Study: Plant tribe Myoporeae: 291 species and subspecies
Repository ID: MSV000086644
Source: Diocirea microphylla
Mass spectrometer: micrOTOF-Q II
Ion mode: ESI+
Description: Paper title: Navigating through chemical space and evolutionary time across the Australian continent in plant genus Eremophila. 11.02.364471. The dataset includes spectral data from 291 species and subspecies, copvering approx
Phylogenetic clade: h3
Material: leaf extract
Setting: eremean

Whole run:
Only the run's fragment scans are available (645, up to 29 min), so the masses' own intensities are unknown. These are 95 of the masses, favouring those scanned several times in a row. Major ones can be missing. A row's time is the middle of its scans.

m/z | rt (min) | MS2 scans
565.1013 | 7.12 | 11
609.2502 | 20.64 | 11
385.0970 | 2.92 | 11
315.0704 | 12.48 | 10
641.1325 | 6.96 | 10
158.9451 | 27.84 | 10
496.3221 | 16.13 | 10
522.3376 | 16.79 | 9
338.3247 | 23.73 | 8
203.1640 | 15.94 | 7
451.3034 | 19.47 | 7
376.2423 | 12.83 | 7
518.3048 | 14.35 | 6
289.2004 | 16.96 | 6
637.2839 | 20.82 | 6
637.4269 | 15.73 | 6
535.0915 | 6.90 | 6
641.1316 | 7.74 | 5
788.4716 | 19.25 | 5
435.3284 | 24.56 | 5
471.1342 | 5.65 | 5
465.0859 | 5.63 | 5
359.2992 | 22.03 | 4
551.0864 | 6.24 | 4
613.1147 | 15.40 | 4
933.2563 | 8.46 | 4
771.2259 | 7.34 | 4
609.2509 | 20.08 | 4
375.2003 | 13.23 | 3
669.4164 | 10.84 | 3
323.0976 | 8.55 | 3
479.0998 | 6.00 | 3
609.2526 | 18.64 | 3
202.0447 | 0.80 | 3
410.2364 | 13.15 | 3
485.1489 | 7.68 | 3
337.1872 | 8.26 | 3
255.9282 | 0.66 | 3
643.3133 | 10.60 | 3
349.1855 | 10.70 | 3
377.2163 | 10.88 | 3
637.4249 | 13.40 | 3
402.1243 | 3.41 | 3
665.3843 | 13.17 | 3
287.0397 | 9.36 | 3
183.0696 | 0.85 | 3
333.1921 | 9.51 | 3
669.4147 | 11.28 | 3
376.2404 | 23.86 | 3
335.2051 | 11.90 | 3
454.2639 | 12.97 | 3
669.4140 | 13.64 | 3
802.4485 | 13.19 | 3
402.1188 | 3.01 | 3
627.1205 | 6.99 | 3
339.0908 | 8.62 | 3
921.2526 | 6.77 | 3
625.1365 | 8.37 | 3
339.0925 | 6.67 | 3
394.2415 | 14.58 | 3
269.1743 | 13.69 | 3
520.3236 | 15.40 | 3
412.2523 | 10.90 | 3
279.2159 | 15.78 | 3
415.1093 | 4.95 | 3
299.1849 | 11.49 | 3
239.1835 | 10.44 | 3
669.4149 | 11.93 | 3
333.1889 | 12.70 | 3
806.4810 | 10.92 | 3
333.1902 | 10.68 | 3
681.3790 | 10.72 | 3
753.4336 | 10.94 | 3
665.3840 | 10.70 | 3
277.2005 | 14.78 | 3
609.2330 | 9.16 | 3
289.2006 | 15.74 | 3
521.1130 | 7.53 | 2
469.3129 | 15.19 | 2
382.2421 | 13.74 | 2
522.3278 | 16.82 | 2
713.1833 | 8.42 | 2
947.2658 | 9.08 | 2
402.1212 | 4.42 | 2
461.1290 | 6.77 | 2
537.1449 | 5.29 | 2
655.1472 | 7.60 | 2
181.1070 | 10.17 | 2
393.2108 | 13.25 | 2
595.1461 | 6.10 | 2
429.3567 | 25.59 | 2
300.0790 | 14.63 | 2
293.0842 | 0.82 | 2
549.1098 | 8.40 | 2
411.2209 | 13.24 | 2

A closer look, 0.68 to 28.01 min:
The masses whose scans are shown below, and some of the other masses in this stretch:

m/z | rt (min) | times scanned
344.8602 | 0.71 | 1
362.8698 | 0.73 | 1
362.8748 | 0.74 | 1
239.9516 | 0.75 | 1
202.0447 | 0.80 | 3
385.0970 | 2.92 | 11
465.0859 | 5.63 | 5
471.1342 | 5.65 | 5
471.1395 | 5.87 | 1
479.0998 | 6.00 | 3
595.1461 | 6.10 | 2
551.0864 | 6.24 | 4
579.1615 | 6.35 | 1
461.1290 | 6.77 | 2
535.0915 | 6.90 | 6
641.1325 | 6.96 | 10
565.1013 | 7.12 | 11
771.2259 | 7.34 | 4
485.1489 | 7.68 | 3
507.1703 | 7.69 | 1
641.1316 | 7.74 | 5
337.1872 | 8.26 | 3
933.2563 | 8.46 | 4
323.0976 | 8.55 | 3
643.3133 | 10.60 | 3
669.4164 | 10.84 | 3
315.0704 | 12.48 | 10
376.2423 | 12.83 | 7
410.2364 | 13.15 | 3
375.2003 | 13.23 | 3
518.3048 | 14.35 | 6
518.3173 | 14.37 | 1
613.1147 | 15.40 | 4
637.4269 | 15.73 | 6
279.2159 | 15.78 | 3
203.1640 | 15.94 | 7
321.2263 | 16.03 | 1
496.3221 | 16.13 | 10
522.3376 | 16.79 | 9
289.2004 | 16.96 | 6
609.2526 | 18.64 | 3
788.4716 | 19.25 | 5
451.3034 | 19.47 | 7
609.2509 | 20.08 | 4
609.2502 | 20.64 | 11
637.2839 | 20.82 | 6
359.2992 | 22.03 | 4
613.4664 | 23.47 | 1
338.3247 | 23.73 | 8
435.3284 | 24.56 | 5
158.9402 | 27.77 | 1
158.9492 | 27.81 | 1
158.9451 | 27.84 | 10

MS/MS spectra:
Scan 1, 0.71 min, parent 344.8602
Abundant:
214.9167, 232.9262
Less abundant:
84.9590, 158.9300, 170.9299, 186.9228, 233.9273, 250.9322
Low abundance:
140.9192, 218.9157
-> Reads as inorganic or metal-containing ion. Estimated probability 0.80.

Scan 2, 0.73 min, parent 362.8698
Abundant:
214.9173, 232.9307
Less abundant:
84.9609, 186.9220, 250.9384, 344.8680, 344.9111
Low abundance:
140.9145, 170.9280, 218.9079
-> Reads as inorganic or metal-containing ion. Estimated probability 0.80.

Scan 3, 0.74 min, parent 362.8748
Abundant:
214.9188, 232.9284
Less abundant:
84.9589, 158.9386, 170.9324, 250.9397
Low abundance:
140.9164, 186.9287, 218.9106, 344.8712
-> Reads as inorganic or metal-containing ion. Estimated probability 0.80.

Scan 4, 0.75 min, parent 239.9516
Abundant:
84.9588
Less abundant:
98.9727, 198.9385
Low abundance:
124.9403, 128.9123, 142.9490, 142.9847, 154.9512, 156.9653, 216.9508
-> Reads as inorganic or metal-containing ion. Estimated probability 0.80.

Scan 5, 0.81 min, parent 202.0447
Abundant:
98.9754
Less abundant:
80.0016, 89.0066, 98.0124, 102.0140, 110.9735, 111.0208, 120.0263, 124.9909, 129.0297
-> Reads as calcium adduct ion (CaC6H14N2OS+). Estimated probability 0.52.

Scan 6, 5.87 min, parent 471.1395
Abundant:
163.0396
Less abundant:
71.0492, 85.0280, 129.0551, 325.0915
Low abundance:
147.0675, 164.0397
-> Reads as metal adduct ion. Estimated probability 0.58.

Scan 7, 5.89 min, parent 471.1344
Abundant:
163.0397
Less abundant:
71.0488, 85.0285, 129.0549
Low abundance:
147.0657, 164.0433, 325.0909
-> Reads as metal adduct ion. Estimated probability 0.58.

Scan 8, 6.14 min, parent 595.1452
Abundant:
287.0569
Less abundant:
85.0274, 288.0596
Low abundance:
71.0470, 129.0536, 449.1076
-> Tentatively Tiliroside, O=C(C=Cc1ccc(O)cc1)OCC1OC(Oc2c(-c3ccc(O)cc3)oc3cc(O)cc(O)c3c2=O)C(O)C(O)C1O or a related isomer (C30H26O13, [M+H]+). Estimated probability 0.65. Class: Flavonoids.
Peaks:
  85.0274 C4H5O2+
  129.0536 C6H9O3+
  287.0569 C15H11O6+
  449.1076 C21H21O11+ loss of C9H6O2
Ranked candidates for C30H26O13 [M+H]+:
  Tiliroside, O=C(C=Cc1ccc(O)cc1)OCC1OC(Oc2c(-c3ccc(O)cc3)oc3cc(O)cc(O)c3c2=O)C(O)C(O)C1O 0.38
  none of these 0.62

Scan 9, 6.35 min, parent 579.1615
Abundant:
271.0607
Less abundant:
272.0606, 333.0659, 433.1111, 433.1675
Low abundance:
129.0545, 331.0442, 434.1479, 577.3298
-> Tentatively Isorhoifolin, CC1OC(OCC2OC(Oc3cc(O)c4c(=O)cc(-c5ccc(O)cc5)oc4c3)C(O)C(O)C2O)C(O)C(O)C1O or a related isomer (C27H30O14, [M+H]+). Estimated probability 0.66.
Peaks:
  129.0545 C6H9O3+
  271.0607 C15H11O5+
  331.0442 C16H11O8+
  333.0659 C9H17O13+
  433.1111 C21H21O10+ loss of C6H10O4

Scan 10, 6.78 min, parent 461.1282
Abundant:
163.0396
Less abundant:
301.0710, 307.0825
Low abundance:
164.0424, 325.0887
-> Tentative composition C19H25O13+. Estimated probability 0.57.
Peaks:
  163.0396 C9H7O3+
  301.0710 C16H13O6+
  307.0825 C15H15O7+ loss of C4H10O6
  325.0887 C15H17O8+ loss of C4H8O5

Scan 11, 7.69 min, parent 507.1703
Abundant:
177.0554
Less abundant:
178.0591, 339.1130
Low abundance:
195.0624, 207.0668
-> Ion C21H31O14+, likely [M+H]+ of C21H30O14; structure open. Estimated probability 0.86. Class: Fatty Acyls.
Peaks:
  177.0554 C10H9O3+
  207.0668 C11H11O4+

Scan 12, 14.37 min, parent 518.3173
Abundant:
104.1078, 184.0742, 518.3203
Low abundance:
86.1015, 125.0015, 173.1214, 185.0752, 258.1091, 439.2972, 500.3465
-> Ion C26H49NO7P+, likely [M+H]+ of C26H48NO7P; structure open. Estimated probability 0.87. Class: Glycerophospholipids.
Peaks:
  104.1078 C5H14NO+
  125.0015 C2H6O4P+
  258.1091 C8H21NO6P+
  439.2972 C25H44O4P+ loss of CH5NO3
  518.3203 precursor

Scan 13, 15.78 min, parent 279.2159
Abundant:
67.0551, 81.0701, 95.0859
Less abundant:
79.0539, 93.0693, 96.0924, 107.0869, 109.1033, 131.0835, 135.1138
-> Tentative composition C14H31O5+. This spectrum alone may not be enough to confirm it. Estimated probability 0.53.
Peaks:
  67.0551 C5H7+
  79.0539 C6H7+
  81.0701 C6H9+
  93.0693 C7H9+
  95.0859 C7H11+
  107.0869 C8H11+
  131.0835 C10H11+

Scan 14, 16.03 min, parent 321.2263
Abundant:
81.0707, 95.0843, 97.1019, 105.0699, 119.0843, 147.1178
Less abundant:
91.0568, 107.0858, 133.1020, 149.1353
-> Ion C16H33O6+, likely [M+H]+ of C16H32O6; structure open. A better scan would help confirm this. Estimated probability 0.75.
Peaks:
  81.0707 C6H9+
  95.0843 C7H11+
  97.1019 C7H13+
  105.0699 C8H9+
  107.0858 C8H11+
  119.0843 C9H11+
  133.1020 C10H13+
  147.1178 C11H15+

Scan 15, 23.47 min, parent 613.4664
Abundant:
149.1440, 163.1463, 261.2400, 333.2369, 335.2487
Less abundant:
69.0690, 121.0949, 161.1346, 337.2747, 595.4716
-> Tentative composition C35H65O8+. A better scan would help confirm this.

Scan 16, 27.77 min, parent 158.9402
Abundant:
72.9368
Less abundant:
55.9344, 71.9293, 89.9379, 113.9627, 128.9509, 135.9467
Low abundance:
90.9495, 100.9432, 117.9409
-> Reads as inorganic or metal-containing ion. Estimated probability 0.80.

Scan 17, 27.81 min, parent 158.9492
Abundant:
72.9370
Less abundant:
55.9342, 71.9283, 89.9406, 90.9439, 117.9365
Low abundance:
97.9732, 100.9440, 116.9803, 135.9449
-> Reads as inorganic or metal-containing ion. Estimated probability 0.80.

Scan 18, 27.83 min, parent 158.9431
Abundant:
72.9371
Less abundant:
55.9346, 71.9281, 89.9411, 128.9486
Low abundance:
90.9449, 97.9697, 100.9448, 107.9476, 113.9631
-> Reads as inorganic or metal-containing ion. Estimated probability 0.80.

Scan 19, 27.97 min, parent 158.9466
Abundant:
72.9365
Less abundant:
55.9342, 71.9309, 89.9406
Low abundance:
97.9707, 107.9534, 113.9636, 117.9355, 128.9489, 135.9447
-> Reads as inorganic or metal-containing ion. Estimated probability 0.80.

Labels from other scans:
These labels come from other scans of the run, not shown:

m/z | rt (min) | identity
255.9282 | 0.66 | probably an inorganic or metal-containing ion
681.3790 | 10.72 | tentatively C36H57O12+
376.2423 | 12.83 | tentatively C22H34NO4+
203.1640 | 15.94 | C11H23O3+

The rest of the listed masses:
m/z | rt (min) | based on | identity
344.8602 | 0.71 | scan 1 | probably an inorganic or metal-containing ion
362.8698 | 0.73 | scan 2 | probably an inorganic or metal-containing ion
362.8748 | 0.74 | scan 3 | probably an inorganic or metal-containing ion
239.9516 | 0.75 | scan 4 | probably an inorganic or metal-containing ion
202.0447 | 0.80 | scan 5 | probably a calcium adduct ion
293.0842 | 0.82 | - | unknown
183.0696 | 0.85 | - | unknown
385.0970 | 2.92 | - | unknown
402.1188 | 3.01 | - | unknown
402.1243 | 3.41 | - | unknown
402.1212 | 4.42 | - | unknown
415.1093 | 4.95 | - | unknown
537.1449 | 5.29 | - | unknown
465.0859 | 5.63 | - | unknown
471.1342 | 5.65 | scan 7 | probably a metal adduct ion
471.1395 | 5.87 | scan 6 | probably a metal adduct ion
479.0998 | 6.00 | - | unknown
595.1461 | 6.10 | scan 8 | tentatively Tiliroside or an isomer, C30H26O13 [M+H]+
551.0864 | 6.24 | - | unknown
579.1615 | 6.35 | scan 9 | tentatively Isorhoifolin or an isomer, C27H30O14 [M+H]+
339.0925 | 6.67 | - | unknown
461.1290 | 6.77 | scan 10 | tentatively C19H25O13+
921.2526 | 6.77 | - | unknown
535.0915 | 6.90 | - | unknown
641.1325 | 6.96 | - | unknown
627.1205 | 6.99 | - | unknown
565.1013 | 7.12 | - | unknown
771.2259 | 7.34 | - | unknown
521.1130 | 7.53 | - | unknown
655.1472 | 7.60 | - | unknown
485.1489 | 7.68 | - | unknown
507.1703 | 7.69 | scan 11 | probably C21H30O14 [M+H]+
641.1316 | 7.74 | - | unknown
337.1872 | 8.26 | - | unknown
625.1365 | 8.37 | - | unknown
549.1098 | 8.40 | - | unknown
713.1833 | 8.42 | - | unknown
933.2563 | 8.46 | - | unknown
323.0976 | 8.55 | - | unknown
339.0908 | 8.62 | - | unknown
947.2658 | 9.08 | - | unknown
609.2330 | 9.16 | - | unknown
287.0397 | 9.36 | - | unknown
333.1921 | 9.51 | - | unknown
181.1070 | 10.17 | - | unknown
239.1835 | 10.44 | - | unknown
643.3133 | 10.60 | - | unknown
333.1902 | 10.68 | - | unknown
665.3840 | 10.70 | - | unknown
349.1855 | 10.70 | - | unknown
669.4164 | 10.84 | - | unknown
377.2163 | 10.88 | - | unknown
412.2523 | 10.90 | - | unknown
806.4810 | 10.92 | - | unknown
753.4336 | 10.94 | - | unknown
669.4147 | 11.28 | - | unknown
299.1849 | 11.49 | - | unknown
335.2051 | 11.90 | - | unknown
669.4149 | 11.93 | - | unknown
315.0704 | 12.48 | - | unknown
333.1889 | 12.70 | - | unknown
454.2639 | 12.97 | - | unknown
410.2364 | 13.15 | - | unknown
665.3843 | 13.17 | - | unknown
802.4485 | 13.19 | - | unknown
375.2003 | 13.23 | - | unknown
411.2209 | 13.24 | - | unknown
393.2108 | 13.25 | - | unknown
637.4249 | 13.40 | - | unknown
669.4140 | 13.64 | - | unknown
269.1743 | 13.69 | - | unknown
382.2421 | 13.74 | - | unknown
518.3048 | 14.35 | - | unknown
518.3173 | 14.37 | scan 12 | probably C26H48NO7P [M+H]+
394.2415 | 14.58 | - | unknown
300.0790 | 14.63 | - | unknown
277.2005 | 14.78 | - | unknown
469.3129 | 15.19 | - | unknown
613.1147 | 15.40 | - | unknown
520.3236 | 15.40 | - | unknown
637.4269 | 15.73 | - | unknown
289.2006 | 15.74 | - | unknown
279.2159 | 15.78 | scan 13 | tentatively C14H31O5+
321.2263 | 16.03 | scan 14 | probably C16H32O6 [M+H]+
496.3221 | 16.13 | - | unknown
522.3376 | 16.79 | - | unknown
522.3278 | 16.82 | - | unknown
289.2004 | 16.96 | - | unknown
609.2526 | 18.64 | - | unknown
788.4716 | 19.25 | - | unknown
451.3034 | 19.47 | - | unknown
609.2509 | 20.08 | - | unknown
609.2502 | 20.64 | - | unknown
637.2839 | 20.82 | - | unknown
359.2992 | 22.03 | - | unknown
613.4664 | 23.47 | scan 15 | tentatively C35H65O8+
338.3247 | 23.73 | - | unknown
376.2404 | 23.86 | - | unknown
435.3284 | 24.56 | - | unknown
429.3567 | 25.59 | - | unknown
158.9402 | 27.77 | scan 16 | probably an inorganic or metal-containing ion
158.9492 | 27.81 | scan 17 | probably an inorganic or metal-containing ion
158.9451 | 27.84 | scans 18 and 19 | probably an inorganic or metal-containing ion